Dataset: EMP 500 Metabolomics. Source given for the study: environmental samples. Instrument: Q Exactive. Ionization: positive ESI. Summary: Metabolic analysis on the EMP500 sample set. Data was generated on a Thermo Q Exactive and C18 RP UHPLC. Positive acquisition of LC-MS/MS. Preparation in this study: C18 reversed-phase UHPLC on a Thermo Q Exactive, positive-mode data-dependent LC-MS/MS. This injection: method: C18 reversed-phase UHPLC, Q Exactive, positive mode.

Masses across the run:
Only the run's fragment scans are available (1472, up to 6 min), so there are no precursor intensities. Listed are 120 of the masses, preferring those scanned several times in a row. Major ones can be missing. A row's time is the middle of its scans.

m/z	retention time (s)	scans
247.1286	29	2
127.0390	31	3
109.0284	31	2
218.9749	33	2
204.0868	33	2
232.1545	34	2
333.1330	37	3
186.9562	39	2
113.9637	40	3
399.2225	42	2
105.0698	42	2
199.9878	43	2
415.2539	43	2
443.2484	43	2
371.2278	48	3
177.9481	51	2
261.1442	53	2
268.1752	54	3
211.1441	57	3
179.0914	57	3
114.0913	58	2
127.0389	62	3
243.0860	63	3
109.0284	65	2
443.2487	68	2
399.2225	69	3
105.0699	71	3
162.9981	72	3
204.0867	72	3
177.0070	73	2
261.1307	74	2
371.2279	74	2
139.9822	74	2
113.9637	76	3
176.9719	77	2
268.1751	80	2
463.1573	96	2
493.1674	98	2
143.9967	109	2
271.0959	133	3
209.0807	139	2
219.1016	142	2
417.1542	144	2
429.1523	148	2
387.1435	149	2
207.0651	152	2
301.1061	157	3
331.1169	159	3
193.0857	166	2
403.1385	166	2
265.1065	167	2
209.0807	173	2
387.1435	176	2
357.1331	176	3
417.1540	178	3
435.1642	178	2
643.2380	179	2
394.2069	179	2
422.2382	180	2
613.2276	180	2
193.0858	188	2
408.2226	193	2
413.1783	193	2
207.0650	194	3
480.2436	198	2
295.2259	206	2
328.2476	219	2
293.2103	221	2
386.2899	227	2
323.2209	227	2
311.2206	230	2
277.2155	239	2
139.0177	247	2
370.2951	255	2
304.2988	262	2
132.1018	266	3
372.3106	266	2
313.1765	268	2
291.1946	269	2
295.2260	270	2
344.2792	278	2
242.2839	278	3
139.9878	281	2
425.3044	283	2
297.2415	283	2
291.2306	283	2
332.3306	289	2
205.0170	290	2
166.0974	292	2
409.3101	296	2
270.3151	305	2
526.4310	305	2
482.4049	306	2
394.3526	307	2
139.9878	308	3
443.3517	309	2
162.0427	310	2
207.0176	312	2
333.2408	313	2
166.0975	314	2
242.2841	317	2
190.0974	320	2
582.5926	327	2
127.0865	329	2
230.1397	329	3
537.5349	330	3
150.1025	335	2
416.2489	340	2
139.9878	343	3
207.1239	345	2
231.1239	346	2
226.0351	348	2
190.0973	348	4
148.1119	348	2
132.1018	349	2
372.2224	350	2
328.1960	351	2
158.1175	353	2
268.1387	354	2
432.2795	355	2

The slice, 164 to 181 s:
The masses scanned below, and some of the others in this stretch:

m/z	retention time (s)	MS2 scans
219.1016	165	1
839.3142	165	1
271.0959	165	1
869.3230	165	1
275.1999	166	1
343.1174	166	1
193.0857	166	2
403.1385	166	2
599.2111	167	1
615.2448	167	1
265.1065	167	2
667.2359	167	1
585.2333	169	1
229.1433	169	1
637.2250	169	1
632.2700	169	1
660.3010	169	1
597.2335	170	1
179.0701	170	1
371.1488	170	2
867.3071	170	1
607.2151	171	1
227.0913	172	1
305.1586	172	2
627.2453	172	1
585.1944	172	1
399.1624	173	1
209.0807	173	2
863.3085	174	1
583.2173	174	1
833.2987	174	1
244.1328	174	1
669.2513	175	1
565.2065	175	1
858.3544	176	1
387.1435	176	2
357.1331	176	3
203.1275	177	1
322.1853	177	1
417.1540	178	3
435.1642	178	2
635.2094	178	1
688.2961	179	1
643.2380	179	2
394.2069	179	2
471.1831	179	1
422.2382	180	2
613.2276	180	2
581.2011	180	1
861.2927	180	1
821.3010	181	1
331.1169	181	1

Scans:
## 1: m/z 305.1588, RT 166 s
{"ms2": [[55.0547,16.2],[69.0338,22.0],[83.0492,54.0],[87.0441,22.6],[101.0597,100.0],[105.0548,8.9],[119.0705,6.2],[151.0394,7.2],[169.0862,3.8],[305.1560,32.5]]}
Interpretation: Ion C14H25O7+, likely [M+H]+ of C14H24O7; structure open.
Annotated peaks:
- m/z 55.0547 C4H7+
- m/z 69.0338 C4H5O+
- m/z 83.0492 C5H7O+
- m/z 87.0441 C4H7O2+
- m/z 101.0597 C5H9O2+
- m/z 105.0548 C4H9O3+
- m/z 119.0705 C5H11O3+ loss of C9H14O4
- m/z 151.0394 C8H7O3+
- m/z 305.1560 C14H25O7+ (precursor)

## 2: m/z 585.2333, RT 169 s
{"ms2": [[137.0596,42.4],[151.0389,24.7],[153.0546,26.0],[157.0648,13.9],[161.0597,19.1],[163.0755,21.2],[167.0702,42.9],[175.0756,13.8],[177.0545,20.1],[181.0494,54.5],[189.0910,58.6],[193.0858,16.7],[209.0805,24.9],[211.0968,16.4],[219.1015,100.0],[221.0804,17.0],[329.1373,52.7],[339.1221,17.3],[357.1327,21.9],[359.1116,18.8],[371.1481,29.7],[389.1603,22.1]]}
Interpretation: Ion C31H37O11+, likely [M+H]+ of C31H36O11; structure open.
Annotated peaks:
- m/z 137.0596 C8H9O2+
- m/z 151.0389 C8H7O3+
- m/z 153.0546 C8H9O3+
- m/z 157.0648 C11H9O+
- m/z 161.0597 C10H9O2+
- m/z 163.0755 C10H11O2+
- m/z 167.0702 C9H11O3+
- m/z 175.0756 C11H11O2+
- m/z 177.0545 C10H9O3+
- m/z 181.0494 C9H9O4+
- m/z 189.0910 C12H13O2+
- m/z 193.0858 C11H13O3+
- m/z 209.0805 C11H13O4+
- m/z 211.0968 C11H15O4+
- m/z 219.1015 C13H15O3+
- m/z 221.0804 C12H13O4+
- m/z 329.1373 C19H21O5+
- m/z 339.1221 C20H19O5+
- m/z 357.1327 C20H21O6+
- m/z 359.1116 C19H19O7+
- m/z 371.1481 C21H23O6+
- m/z 389.1603 C21H25O7+ loss of C10H12O4

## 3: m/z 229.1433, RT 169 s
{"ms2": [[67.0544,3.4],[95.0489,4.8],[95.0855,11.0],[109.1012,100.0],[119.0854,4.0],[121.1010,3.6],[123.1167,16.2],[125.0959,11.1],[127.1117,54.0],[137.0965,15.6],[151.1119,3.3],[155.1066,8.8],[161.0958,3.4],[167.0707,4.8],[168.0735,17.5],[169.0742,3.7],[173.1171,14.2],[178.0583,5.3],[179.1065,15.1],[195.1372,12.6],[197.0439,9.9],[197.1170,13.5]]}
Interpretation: Ion C12H21O4+, likely [M+H]+ of C12H20O4; structure open. Class: Keto acids and derivatives.
Annotated peaks:
- m/z 95.0489 C6H7O+ loss of C6H14O3
- m/z 95.0855 C7H11+ loss of C5H10O4
- m/z 109.1012 C8H13+ loss of C4H8O4
- m/z 123.1167 C9H15+ loss of C3H6O4
- m/z 125.0959 C8H13O+ loss of C4H8O3
- m/z 127.1117 C8H15O+ loss of C4H6O3
- m/z 137.0965 C9H13O+ loss of C3H8O3
- m/z 155.1066 C9H15O2+ loss of C3H6O2
- m/z 167.0707 C9H11O3+
- m/z 173.1171 C9H17O3+ loss of C3H4O
- m/z 179.1065 C11H15O2+
- m/z 197.1170 C11H17O3+ loss of CH4O

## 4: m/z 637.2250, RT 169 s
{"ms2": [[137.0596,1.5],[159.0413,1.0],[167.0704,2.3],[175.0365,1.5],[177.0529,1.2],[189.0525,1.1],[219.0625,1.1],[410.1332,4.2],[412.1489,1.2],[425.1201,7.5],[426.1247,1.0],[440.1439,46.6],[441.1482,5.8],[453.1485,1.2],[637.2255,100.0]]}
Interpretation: [M+Na]+ of C32H38O12; a weak lead is COc1ccc(C(O)C(CO)Oc2c(OC)cc(C3OCC4C(c5cc(OC)c(O)c(OC)c5)OCC34)cc2OC)cc1O or something close to it. Class: Furanoid lignans.
Annotated peaks:
- m/z 167.0704 C9H11O3+
- m/z 425.1201 C21H22NaO8+
- m/z 637.2255 C32H38NaO12+ (precursor)

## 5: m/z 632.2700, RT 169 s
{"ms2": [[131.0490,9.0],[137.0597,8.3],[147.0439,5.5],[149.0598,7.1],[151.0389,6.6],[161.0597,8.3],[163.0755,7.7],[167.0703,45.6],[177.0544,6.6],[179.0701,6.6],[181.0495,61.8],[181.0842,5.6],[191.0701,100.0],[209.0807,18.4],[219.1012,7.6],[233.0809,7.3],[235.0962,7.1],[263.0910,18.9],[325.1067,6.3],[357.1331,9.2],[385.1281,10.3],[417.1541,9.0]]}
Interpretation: Comes out with scan 4, and the two masses fit one molecule, C32H38O12, as [M+Na]+ there and [M+NH4]+ here. Without that clue: [M+NH4]+ of C32H38O12; a weak lead is buddlenol C, COc1cc(C(O)C(CO)Oc2c(OC)cc(C3OCC4C(c5cc(OC)c(O)c(OC)c5)OCC34)cc2OC)ccc1O or something close to it. Class: Furanoid lignans.
Annotated peaks:
- m/z 131.0490 C9H7O+
- m/z 137.0597 C8H9O2+
- m/z 147.0439 C9H7O2+
- m/z 149.0598 C9H9O2+
- m/z 151.0389 C8H7O3+
- m/z 161.0597 C10H9O2+
- m/z 163.0755 C10H11O2+
- m/z 167.0703 C9H11O3+
- m/z 177.0544 C10H9O3+
- m/z 179.0701 C10H11O3+
- m/z 181.0495 C9H9O4+
- m/z 191.0701 C11H11O3+
- m/z 209.0807 C11H13O4+
- m/z 219.1012 C13H15O3+
- m/z 233.0809 C13H13O4+
- m/z 235.0962 C13H15O4+
- m/z 263.0910 C14H15O5+
- m/z 325.1067 C19H17O5+
- m/z 357.1331 C20H21O6+
- m/z 385.1281 C21H21O7+
- m/z 417.1541 C22H25O8+

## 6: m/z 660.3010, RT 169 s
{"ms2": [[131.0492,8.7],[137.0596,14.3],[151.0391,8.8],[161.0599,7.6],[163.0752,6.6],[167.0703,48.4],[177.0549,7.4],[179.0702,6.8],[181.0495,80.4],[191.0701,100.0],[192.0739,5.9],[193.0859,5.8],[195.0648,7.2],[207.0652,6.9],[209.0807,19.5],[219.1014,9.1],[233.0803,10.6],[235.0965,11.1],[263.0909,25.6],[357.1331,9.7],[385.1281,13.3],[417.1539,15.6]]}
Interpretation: Ion C34H46NO12+, likely [M+NH4]+ of C34H42O12; structure open. Class: Furanoid lignans.
Annotated peaks:
- m/z 131.0492 C9H7O+
- m/z 137.0596 C8H9O2+
- m/z 151.0391 C8H7O3+
- m/z 161.0599 C10H9O2+
- m/z 163.0752 C10H11O2+
- m/z 167.0703 C9H11O3+
- m/z 177.0549 C10H9O3+
- m/z 179.0702 C10H11O3+
- m/z 181.0495 C9H9O4+
- m/z 191.0701 C11H11O3+
- m/z 193.0859 C11H13O3+
- m/z 195.0648 C10H11O4+
- m/z 207.0652 C11H11O4+
- m/z 209.0807 C11H13O4+
- m/z 219.1014 C13H15O3+
- m/z 233.0803 C13H13O4+
- m/z 235.0965 C13H15O4+
- m/z 263.0909 C14H15O5+
- m/z 357.1331 C20H21O6+
- m/z 385.1281 C21H21O7+
- m/z 417.1539 C22H25O8+
Structure candidates for C34H42O12 [M+NH4]+, most likely first:
- 0.10 CCOC(c1ccc(O)c(OC)c1)C(CO)Oc1c(OC)cc(C2OCC3C(c4cc(OC)c(O)c(OC)c4)OCC23)cc1OC (in silico)
- 0.90 other

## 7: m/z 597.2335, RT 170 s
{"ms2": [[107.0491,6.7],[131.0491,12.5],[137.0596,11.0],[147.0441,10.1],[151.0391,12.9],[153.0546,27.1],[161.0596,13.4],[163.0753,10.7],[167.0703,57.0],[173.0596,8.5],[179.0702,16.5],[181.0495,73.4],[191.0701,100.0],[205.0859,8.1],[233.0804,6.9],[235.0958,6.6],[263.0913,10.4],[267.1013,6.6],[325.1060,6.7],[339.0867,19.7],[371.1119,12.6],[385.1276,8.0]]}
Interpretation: Level 3: related to the [M+H]+ ion of HDPP-syringaresinol, COc1cc(C(=O)C(CO)Oc2c(OC)cc(C3OCC4C(c5cc(OC)c(O)c(OC)c5)OCC34)cc2OC)cc(OC)c1O, with -CH2O2 (-46.0055 Da). So [M+H]+ of C32H36O11. The formula is firmer than the structure.
Annotated peaks:
- m/z 107.0491 C7H7O+
- m/z 131.0491 C9H7O+
- m/z 137.0596 C8H9O2+
- m/z 151.0391 C8H7O3+
- m/z 153.0546 C8H9O3+
- m/z 161.0596 C10H9O2+
- m/z 163.0753 C10H11O2+
- m/z 167.0703 C9H11O3+
- m/z 173.0596 C11H9O2+
- m/z 179.0702 C10H11O3+
- m/z 181.0495 C9H9O4+
- m/z 191.0701 C11H11O3+
- m/z 205.0859 C12H13O3+
- m/z 233.0804 C13H13O4+
- m/z 235.0958 C13H15O4+
- m/z 263.0913 C14H15O5+
- m/z 267.1013 C17H15O3+
- m/z 325.1060 C19H17O5+
- m/z 385.1276 C21H21O7+

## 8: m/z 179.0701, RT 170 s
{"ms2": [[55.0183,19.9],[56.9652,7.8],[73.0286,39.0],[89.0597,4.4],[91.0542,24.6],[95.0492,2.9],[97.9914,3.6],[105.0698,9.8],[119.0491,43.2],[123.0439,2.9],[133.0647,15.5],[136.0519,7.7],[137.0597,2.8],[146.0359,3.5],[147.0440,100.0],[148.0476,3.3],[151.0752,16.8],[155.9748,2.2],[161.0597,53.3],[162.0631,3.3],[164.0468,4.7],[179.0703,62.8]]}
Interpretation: [M+H]+, C10H10O3, COc1cc(C=CC=O)ccc1O, Coniferyl aldehyde [level 2]. Class: Benzenoids > Phenols.
Annotated peaks:
- m/z 55.0183 C3H3O+ loss of C7H8O2
- m/z 91.0542 C7H7+ benzyl/tropylium
- m/z 95.0492 C6H7O+ loss of C4H4O2
- m/z 105.0698 C8H9+ loss of C2H2O3
- m/z 119.0491 C8H7O+ loss of C2H4O2
- m/z 123.0439 C7H7O2+ loss of C3H4O
- m/z 133.0647 C9H9O+ loss of CH2O2
- m/z 137.0597 C8H9O2+ loss of C2H2O
- m/z 147.0440 C9H7O2+ coumaroyl acylium
- m/z 151.0752 C9H11O2+ loss of CO
- m/z 161.0597 C10H9O2+ loss of H2O
- m/z 179.0703 C10H11O3+ (precursor)

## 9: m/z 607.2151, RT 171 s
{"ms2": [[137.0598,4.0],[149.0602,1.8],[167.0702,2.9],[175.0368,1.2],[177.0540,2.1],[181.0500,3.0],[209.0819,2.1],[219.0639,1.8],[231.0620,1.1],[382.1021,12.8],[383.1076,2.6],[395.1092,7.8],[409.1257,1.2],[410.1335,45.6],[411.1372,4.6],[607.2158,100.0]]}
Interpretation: Elutes with scan 2, and together they fit one molecule, C31H36O11, as [M+H]+ there and [M+Na]+ here. That would make the ion C31H36NaO11+.
Annotated peaks:
- m/z 137.0598 C8H9O2+
- m/z 167.0702 C9H11O3+
- m/z 177.0540 C10H9O3+
- m/z 181.0500 C9H9O4+
- m/z 209.0819 C11H13O4+
- m/z 382.1021 C19H19NaO7+•
- m/z 395.1092 C20H20NaO7+
- m/z 607.2158 C31H36NaO11+ (precursor)
Structure candidates for C31H36O11 [M+Na]+, most likely first:
- 0.25 buddlenol B, COc1cc(C(O)C(CO)Oc2c(OC)cc(C3Oc4c(OC)cc(C=CCO)cc4C3CO)cc2OC)ccc1O
- 0.23 Hedyotol C, COc1cc(C(O)C(CO)Oc2c(OC)cc(C3OCC4C(c5ccc(O)c(OC)c5)OCC34)cc2OC)ccc1O
- 0.52 other

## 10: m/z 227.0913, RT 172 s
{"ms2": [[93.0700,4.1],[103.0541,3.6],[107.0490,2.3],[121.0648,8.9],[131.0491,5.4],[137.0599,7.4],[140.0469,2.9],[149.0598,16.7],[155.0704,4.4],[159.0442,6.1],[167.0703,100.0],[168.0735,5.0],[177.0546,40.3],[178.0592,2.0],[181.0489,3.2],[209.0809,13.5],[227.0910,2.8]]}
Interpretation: Composition C11H15O5+; not identified further.
Annotated peaks:
- m/z 93.0700 C7H9+ loss of C4H6O5
- m/z 121.0648 C8H9O+ loss of C3H6O4
- m/z 131.0491 C9H7O+
- m/z 137.0599 C8H9O2+ loss of C3H6O3
- m/z 149.0598 C9H9O2+ loss of C2H6O3
- m/z 155.0704 C8H11O3+ loss of C3H4O2
- m/z 159.0442 C10H7O2+
- m/z 167.0703 C9H11O3+ loss of C2H4O2
- m/z 177.0546 C10H9O3+
- m/z 209.0809 C11H13O4+ loss of H2O
- m/z 227.0910 C11H15O5+ (precursor)

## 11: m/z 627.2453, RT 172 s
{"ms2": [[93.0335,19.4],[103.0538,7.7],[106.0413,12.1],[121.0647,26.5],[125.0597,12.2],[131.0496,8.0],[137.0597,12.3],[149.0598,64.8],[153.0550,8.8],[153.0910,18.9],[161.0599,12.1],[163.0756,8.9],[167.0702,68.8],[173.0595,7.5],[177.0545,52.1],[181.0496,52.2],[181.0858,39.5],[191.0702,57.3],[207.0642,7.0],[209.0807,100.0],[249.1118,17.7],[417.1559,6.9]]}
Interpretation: Best ion formula, uncertain: C33H39O12+.
Annotated peaks:
- m/z 93.0335 C6H5O+
- m/z 103.0538 C8H7+
- m/z 106.0413 C7H6O+•
- m/z 121.0647 C8H9O+
- m/z 125.0597 C7H9O2+
- m/z 131.0496 C9H7O+
- m/z 137.0597 C8H9O2+
- m/z 149.0598 C9H9O2+
- m/z 153.0550 C8H9O3+
- m/z 153.0910 C9H13O2+
- m/z 161.0599 C10H9O2+
- m/z 163.0756 C10H11O2+
- m/z 167.0702 C9H11O3+
- m/z 173.0595 C11H9O2+
- m/z 177.0545 C10H9O3+
- m/z 181.0496 C9H9O4+
- m/z 181.0858 C10H13O3+
- m/z 191.0702 C11H11O3+
- m/z 207.0642 C11H11O4+
- m/z 209.0807 C11H13O4+
- m/z 249.1118 C14H17O4+
- m/z 417.1559 C22H25O8+

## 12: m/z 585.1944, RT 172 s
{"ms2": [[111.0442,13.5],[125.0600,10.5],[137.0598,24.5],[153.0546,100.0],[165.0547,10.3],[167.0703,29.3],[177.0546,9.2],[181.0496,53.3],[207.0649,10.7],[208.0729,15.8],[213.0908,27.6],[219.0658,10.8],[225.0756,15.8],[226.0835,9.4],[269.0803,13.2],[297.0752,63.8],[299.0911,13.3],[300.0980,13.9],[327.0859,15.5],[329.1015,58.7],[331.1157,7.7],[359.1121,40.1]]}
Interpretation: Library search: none. Candidate ion formulas, none certain: C30H33O12+ 0.27; C28H34NaO12+ 0.11.

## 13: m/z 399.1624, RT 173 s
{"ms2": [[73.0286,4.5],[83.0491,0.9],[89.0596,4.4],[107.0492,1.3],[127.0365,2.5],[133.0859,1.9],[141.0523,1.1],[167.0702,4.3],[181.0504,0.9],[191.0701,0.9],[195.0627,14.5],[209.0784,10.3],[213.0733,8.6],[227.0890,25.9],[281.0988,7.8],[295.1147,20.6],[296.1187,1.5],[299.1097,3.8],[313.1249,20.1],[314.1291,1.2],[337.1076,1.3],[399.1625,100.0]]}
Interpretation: Ion C17H28NaO9+, likely [M+Na]+ of C17H28O9; structure open. Class: Carboxylic acids and derivatives.
Annotated peaks:
- m/z 73.0286 C3H5O2+
- m/z 89.0596 C4H9O2+
- m/z 107.0492 C7H7O+
- m/z 127.0365 C4H8NaO3+
- m/z 133.0859 C6H13O3+
- m/z 141.0523 C5H10NaO3+
- m/z 167.0702 C9H11O3+
- m/z 195.0627 C8H12NaO4+
- m/z 209.0784 C9H14NaO4+ loss of C8H14O5
- m/z 213.0733 C8H14NaO5+ loss of C9H14O4
- m/z 227.0890 C9H16NaO5+ loss of C8H12O4
- m/z 281.0988 C12H18NaO6+ loss of C5H10O3
- m/z 295.1147 C13H20NaO6+ loss of C4H8O3
- m/z 299.1097 C12H20NaO7+ loss of C5H8O2
- m/z 313.1249 C13H22NaO7+ loss of C4H6O2
- m/z 399.1625 C17H28NaO9+ (precursor)

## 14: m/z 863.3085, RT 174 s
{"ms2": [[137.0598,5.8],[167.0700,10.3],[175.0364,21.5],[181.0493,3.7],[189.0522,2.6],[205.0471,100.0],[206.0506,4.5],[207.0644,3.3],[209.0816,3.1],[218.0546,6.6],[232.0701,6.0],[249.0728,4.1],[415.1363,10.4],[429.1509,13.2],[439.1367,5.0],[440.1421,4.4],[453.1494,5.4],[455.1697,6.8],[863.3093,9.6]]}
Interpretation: Best ion formula, uncertain: C43H52NaO17+.
Annotated peaks:
- m/z 137.0598 C8H9O2+
- m/z 167.0700 C9H11O3+
- m/z 175.0364 C8H8NaO3+
- m/z 205.0471 C9H10NaO4+
- m/z 249.0728 C11H14NaO5+
- m/z 863.3093 C43H52NaO17+ (precursor)

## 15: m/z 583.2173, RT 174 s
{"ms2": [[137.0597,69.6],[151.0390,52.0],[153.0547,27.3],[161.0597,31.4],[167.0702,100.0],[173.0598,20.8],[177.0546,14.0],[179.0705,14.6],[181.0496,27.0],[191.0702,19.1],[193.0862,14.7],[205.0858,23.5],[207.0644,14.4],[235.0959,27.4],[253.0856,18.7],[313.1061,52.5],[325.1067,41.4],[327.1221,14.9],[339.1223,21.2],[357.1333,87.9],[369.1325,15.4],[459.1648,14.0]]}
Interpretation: Best ion formula, uncertain: C31H35O11+. This ion alone may not settle the call.
Annotated peaks:
- m/z 137.0597 C8H9O2+
- m/z 151.0390 C8H7O3+
- m/z 153.0547 C8H9O3+
- m/z 161.0597 C10H9O2+
- m/z 167.0702 C9H11O3+
- m/z 173.0598 C11H9O2+
- m/z 177.0546 C10H9O3+
- m/z 179.0705 C10H11O3+
- m/z 181.0496 C9H9O4+
- m/z 191.0702 C11H11O3+
- m/z 193.0862 C11H13O3+
- m/z 205.0858 C12H13O3+
- m/z 207.0644 C11H11O4+
- m/z 235.0959 C13H15O4+
- m/z 253.0856 C16H13O3+
- m/z 313.1061 C18H17O5+
- m/z 325.1067 C19H17O5+
- m/z 327.1221 C19H19O5+
- m/z 339.1223 C20H19O5+
- m/z 357.1333 C20H21O6+
- m/z 369.1325 C21H21O6+
- m/z 459.1648 C24H27O9+ loss of C7H8O2

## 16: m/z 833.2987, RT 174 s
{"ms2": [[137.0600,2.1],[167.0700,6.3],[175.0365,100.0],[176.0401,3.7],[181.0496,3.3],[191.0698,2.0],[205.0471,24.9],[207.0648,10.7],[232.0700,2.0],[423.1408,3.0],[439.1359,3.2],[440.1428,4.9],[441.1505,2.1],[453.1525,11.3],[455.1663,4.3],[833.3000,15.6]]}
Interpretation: Ion C42H50NaO16+, likely [M+Na]+ of C42H50O16; structure open.
Annotated peaks:
- m/z 167.0700 C9H11O3+
- m/z 175.0365 C8H8NaO3+
- m/z 205.0471 C9H10NaO4+
- m/z 207.0648 C11H11O4+
- m/z 833.3000 C42H50NaO16+ (precursor)
Structure candidates for C42H50O16 [M+Na]+, most likely first:
- 0.22 COc1cc(C(O)C(CO)Oc2c(OC)cc(C3OCC4C(c5cc(OC)c(OC(CO)C(O)c6ccc(O)c(OC)c6)c(OC)c5)OCC34)cc2OC)ccc1O
- 0.06 COc1cc(C(O)C(CO)Oc2ccc(C(O)C(CO)Oc3c(OC)cc(C4OCC5C(c6cc(OC)c(O)c(OC)c6)OCC45)cc3OC)cc2OC)ccc1O
- 0.05 COc1cc(C(O)C(CO)Oc2c(OC)cc(C(O)C(CO)Oc3c(OC)cc(C4Oc5c(OC)cc(C=CCO)cc5C4CO)cc3OC)cc2OC)ccc1O
- 0.04 COc1cc(C(O)C(CO)Oc2c(OC)cc(C3OCC4C(c5cc(OC)c(OC(CO)C(O)c6cccc(O)c6OC)c(OC)c5)OCC34)cc2OC)ccc1O
- 0.63 other

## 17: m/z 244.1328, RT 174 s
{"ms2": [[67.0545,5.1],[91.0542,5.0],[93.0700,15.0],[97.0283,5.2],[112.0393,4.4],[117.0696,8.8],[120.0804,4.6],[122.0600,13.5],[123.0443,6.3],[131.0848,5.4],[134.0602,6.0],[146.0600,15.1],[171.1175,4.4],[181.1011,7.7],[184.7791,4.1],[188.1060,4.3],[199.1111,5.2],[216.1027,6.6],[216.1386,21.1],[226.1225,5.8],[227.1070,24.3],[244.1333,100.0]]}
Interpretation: Ion C15H18NO2+, likely [M+H]+ of C15H17NO2; structure open.
Annotated peaks:
- m/z 67.0545 C5H7+ loss of C10H11NO2
- m/z 91.0542 C7H7+ loss of C8H11NO2
- m/z 93.0700 C7H9+ loss of C8H9NO2
- m/z 97.0283 C5H5O2+ loss of C10H13N
- m/z 112.0393 C5H6NO2+ loss of C10H12
- m/z 117.0696 C9H9+ loss of C6H9NO2
- m/z 120.0804 C8H10N+ loss of C7H8O2
- m/z 122.0600 C7H8NO+ loss of C8H10O
- m/z 123.0443 C7H7O2+ loss of C8H11N
- m/z 131.0848 C10H11+ loss of C5H7NO2
- m/z 134.0602 C8H8NO+ loss of C7H10O
- m/z 146.0600 C9H8NO+ loss of C6H10O
- m/z 171.1175 C13H15+ loss of C2H3NO2
- m/z 181.1011 C14H13+ loss of CH5NO2
- m/z 188.1060 C12H14NO+ loss of C3H4O
- m/z 199.1111 C14H15O+ loss of CH3NO
- m/z 216.1027 C13H14NO2+ loss of C2H4
- m/z 216.1386 C14H18NO+ loss of CO
- m/z 226.1225 C15H16NO+ loss of H2O
- m/z 227.1070 C15H15O2+ loss of NH3
- m/z 244.1333 C15H18NO2+ (precursor)

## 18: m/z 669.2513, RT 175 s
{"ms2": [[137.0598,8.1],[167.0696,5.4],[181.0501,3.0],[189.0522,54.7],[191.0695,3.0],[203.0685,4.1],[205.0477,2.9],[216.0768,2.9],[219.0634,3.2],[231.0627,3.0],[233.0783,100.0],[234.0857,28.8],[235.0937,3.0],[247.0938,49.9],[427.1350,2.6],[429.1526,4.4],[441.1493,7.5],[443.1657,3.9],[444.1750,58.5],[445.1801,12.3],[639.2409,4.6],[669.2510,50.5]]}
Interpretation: Ion C33H42NaO13+, likely [M+Na]+ of C33H42O13; structure open.
Annotated peaks:
- m/z 137.0598 C8H9O2+
- m/z 167.0696 C9H11O3+
- m/z 189.0522 C9H10NaO3+
- m/z 203.0685 C10H12NaO3+
- m/z 233.0783 C11H14NaO4+
- m/z 234.0857 C11H15NaO4+•
- m/z 247.0938 C12H16NaO4+
- m/z 441.1493 C22H26NaO8+
- m/z 639.2409 C32H40NaO12+ loss of CH2O
- m/z 669.2510 C33H42NaO13+ (precursor)

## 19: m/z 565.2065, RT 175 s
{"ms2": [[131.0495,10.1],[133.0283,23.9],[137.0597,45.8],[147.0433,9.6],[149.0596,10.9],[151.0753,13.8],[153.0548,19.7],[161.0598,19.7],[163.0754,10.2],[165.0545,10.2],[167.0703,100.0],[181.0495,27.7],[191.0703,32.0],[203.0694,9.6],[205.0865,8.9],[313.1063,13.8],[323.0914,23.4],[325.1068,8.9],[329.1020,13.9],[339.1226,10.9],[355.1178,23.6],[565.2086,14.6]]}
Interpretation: Composition C31H33O10+; not identified further.
Annotated peaks:
- m/z 131.0495 C9H7O+
- m/z 133.0283 C8H5O2+
- m/z 137.0597 C8H9O2+
- m/z 147.0433 C9H7O2+
- m/z 149.0596 C9H9O2+
- m/z 151.0753 C9H11O2+
- m/z 153.0548 C8H9O3+
- m/z 161.0598 C10H9O2+
- m/z 163.0754 C10H11O2+
- m/z 165.0545 C9H9O3+
- m/z 167.0703 C9H11O3+
- m/z 181.0495 C9H9O4+
- m/z 191.0703 C11H11O3+
- m/z 203.0694 C12H11O3+
- m/z 205.0865 C12H13O3+
- m/z 313.1063 C18H17O5+
- m/z 323.0914 C19H15O5+
- m/z 325.1068 C19H17O5+
- m/z 329.1020 C18H17O6+
- m/z 339.1226 C20H19O5+
- m/z 355.1178 C20H19O6+
- m/z 565.2086 C31H33O10+ (precursor)

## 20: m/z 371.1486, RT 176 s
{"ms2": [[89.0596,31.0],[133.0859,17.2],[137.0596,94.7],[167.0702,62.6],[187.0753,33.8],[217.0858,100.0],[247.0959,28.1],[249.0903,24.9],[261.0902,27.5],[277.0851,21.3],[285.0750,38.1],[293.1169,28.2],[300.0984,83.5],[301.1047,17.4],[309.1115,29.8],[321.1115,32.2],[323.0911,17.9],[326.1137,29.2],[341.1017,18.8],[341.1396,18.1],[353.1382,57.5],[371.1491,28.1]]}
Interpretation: Composition C21H23O6+; not identified further.
Annotated peaks:
- m/z 137.0596 C8H9O2+
- m/z 167.0702 C9H11O3+
- m/z 187.0753 C12H11O2+ loss of C9H12O4
- m/z 217.0858 C13H13O3+ loss of C8H10O3
- m/z 247.0959 C14H15O4+ loss of C7H8O2
- m/z 249.0903 C17H13O2+ loss of C4H10O4
- m/z 261.0902 C18H13O2+
- m/z 277.0851 C18H13O3+
- m/z 285.0750 C16H13O5+ loss of C5H10O
- m/z 293.1169 C19H17O3+ loss of C2H6O3
- m/z 300.0984 C17H16O5+•
- m/z 309.1115 C19H17O4+ loss of C2H6O2
- m/z 321.1115 C20H17O4+
- m/z 323.0911 C19H15O5+
- m/z 326.1137 C19H18O5+•
- m/z 341.1017 C19H17O6+ loss of C2H6
- m/z 341.1396 C20H21O5+ loss of CH2O
- m/z 353.1382 C21H21O5+ loss of H2O
- m/z 371.1491 C21H23O6+ (precursor)

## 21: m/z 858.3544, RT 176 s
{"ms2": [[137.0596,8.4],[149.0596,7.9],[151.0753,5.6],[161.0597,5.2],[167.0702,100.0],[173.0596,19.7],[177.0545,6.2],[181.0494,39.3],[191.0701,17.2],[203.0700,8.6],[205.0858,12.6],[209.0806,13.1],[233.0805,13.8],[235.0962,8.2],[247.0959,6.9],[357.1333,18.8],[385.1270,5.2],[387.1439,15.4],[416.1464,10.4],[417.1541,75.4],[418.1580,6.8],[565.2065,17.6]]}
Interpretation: [M+NH4]+ of C43H52O17; a weak lead is COc1cc(C(O)C(CO)Oc2c(OC)cc(C(O)C(CO)Oc3c(OC)cc(C4OCC5C(c6cc(OC)c(O)c(OC)c6)OCC45)cc3OC)cc2OC)ccc1O or something close to it. Class: Furanoid lignans.
Annotated peaks:
- m/z 137.0596 C8H9O2+
- m/z 149.0596 C9H9O2+
- m/z 151.0753 C9H11O2+
- m/z 161.0597 C10H9O2+
- m/z 167.0702 C9H11O3+
- m/z 173.0596 C11H9O2+
- m/z 177.0545 C10H9O3+
- m/z 181.0494 C9H9O4+
- m/z 191.0701 C11H11O3+
- m/z 203.0700 C12H11O3+
- m/z 205.0858 C12H13O3+
- m/z 209.0806 C11H13O4+
- m/z 233.0805 C13H13O4+
- m/z 235.0962 C13H15O4+
- m/z 247.0959 C14H15O4+
- m/z 357.1333 C20H21O6+
- m/z 385.1270 C21H21O7+
- m/z 387.1439 C21H23O7+
- m/z 416.1464 C22H24O8+•
- m/z 417.1541 C22H25O8+
- m/z 565.2065 C31H33O10+
Structure candidates for C43H52O17 [M+NH4]+, most likely first:
- 0.13 COc1cc(C(O)C(CO)Oc2c(OC)cc(C(O)C(CO)Oc3c(OC)cc(C4OCC5C(c6cc(OC)c(O)c(OC)c6)OCC45)cc3OC)cc2OC)ccc1O
- 0.08 5'-Methoxyhedyotisol A, COc1cc(C(O)C(CO)Oc2c(OC)cc(C3OCC4C(c5cc(OC)c(OC(CO)C(O)c6cc(OC)c(O)c(OC)c6)c(OC)c5)OCC34)cc2OC)ccc1O
- 0.05 COc1ccc(C(O)C(CO)Oc2c(OC)cc(C3OCC4C(c5cc(OC)c(OC(CO)C(O)c6cc(OC)c(O)c(OC)c6)c(OC)c5)OCC34)cc2OC)cc1O
- 0.74 other

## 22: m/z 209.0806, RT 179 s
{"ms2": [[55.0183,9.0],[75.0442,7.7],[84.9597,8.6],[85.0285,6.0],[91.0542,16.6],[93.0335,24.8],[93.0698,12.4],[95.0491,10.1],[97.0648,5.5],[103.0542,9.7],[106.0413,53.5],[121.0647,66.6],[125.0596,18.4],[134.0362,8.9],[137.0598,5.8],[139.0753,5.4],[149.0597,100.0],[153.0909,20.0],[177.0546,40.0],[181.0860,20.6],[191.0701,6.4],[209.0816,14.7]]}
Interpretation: Composition C11H13O4+; not identified further.
Annotated peaks:
- m/z 55.0183 C3H3O+ loss of C8H10O3
- m/z 75.0442 C3H7O2+ loss of C8H6O2
- m/z 85.0285 C4H5O2+ loss of C7H8O2
- m/z 91.0542 C7H7+ loss of C4H6O4
- m/z 93.0335 C6H5O+ loss of C5H8O3
- m/z 93.0698 C7H9+ loss of C4H4O4
- m/z 95.0491 C6H7O+ loss of C5H6O3
- m/z 97.0648 C6H9O+ loss of C5H4O3
- m/z 103.0542 C8H7+ loss of C3H6O4
- m/z 106.0413 C7H6O+•
- m/z 121.0647 C8H9O+ loss of C3H4O3
- m/z 125.0596 C7H9O2+ loss of C4H4O2
- m/z 137.0598 C8H9O2+ loss of C3H4O2
- m/z 139.0753 C8H11O2+ loss of C3H2O2
- m/z 149.0597 C9H9O2+ loss of C2H4O2
- m/z 153.0909 C9H13O2+ loss of C2O2
- m/z 177.0546 C10H9O3+ loss of CH4O
- m/z 181.0860 C10H13O3+ loss of CO
- m/z 191.0701 C11H11O3+ loss of H2O
- m/z 209.0816 C11H13O4+ (precursor)

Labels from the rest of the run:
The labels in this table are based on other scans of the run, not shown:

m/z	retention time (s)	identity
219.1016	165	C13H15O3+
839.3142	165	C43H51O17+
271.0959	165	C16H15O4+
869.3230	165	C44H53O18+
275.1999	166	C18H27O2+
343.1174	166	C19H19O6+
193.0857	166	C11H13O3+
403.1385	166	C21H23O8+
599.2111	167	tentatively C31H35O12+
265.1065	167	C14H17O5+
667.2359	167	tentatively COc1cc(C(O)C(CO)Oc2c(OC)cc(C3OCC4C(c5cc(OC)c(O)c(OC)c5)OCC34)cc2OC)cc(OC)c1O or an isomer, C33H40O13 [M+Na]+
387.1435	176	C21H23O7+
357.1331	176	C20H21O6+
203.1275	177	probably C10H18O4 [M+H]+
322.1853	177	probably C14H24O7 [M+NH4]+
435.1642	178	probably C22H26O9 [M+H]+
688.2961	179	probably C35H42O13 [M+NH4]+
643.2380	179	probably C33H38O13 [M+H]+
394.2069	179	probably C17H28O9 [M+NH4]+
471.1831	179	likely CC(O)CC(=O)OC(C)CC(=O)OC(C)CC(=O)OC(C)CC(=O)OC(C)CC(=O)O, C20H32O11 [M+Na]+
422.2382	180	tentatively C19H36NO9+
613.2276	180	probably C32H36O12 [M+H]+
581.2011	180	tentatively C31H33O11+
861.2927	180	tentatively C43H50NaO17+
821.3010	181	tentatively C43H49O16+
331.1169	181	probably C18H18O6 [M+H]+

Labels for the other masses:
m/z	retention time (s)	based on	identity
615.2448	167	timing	probably [M+H]+ of the molecule that gives 632.2700 (tentatively buddlenol C or an isomer)
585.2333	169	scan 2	probably C31H36O11 [M+H]+
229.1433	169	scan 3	probably C12H20O4 [M+H]+
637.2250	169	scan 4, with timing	tentatively COc1ccc(C(O)C(CO)Oc2c(OC)cc(C3OCC4C(c5cc(OC)c(O)c(OC)c5)OCC34)cc2OC)cc1O or an isomer, C32H38O12 [M+Na]+, though it may just be [M+Na]+ of the molecule that gives 632.2700 (tentatively buddlenol C or an isomer)
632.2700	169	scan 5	tentatively buddlenol C or an isomer, C32H38O12 [M+NH4]+
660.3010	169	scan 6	probably C34H42O12 [M+NH4]+
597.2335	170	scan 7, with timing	probably [M+H-H2O]+ of the molecule that gives 632.2700 (tentatively buddlenol C or an isomer)
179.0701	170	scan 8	putatively Coniferyl aldehyde, C10H10O3 [M+H]+
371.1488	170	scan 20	C21H23O6+
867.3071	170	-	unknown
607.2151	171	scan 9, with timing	probably [M+Na]+ of the molecule that gives 585.2333 (C31H36O11)
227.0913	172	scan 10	C11H15O5+
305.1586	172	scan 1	probably C14H24O7 [M+H]+
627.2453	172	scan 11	tentatively C33H39O12+
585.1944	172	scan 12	unknown
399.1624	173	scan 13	probably C17H28O9 [M+Na]+
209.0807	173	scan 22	C11H13O4+
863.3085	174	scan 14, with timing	probably [M+Na]+ of the molecule that gives 858.3544 (C43H52O17)
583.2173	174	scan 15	tentatively C31H35O11+
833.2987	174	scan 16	probably C42H50O16 [M+Na]+
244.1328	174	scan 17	probably C15H17NO2 [M+H]+
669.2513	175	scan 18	probably C33H42O13 [M+Na]+
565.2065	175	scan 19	C31H33O10+
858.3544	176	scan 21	tentatively COc1cc(C(O)C(CO)Oc2c(OC)cc(C(O)C(CO)Oc3c(OC)cc(C4OCC5C(c6cc(OC)c(O)c(OC)c6)OCC45)cc3OC)cc2OC)ccc1O or an isomer, C43H52O17 [M+NH4]+
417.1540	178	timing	probably [M+H-H2O]+ of the molecule that gives 435.1642 (C22H26O9)
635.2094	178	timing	probably [M+Na]+ of the molecule that gives 613.2276 (C32H36O12)

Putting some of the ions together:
- At 169 s, 2 masses probably come from one molecule, C31H36O11: 585.2333 [M+H]+ and 607.2151 [M+Na]+.
- At 169 s, 3 masses probably come from one molecule, tentatively buddlenol C or an isomer (C32H38O12): 632.2700 [M+NH4]+, 615.2448 [M+H]+ and 597.2335 [M+H-H2O]+.
- At 176 s, 2 masses probably come from one molecule, tentatively COc1cc(C(O)C(CO)Oc2c(OC)cc(C(O)C(CO)Oc3c(OC)cc(C4OCC5C(c6cc(OC)c(O)c(OC)c6)OCC45)cc3OC)cc2OC)ccc1O or an isomer (C43H52O17): 858.3544 [M+NH4]+ and 863.3085 [M+Na]+.
- At 178 s, 2 masses probably come from one molecule, C22H26O9: 435.1642 [M+H]+ and 417.1540 [M+H-H2O]+.
- At 180 s, 2 masses probably come from one molecule, C32H36O12: 613.2276 [M+H]+ and 635.2094 [M+Na]+.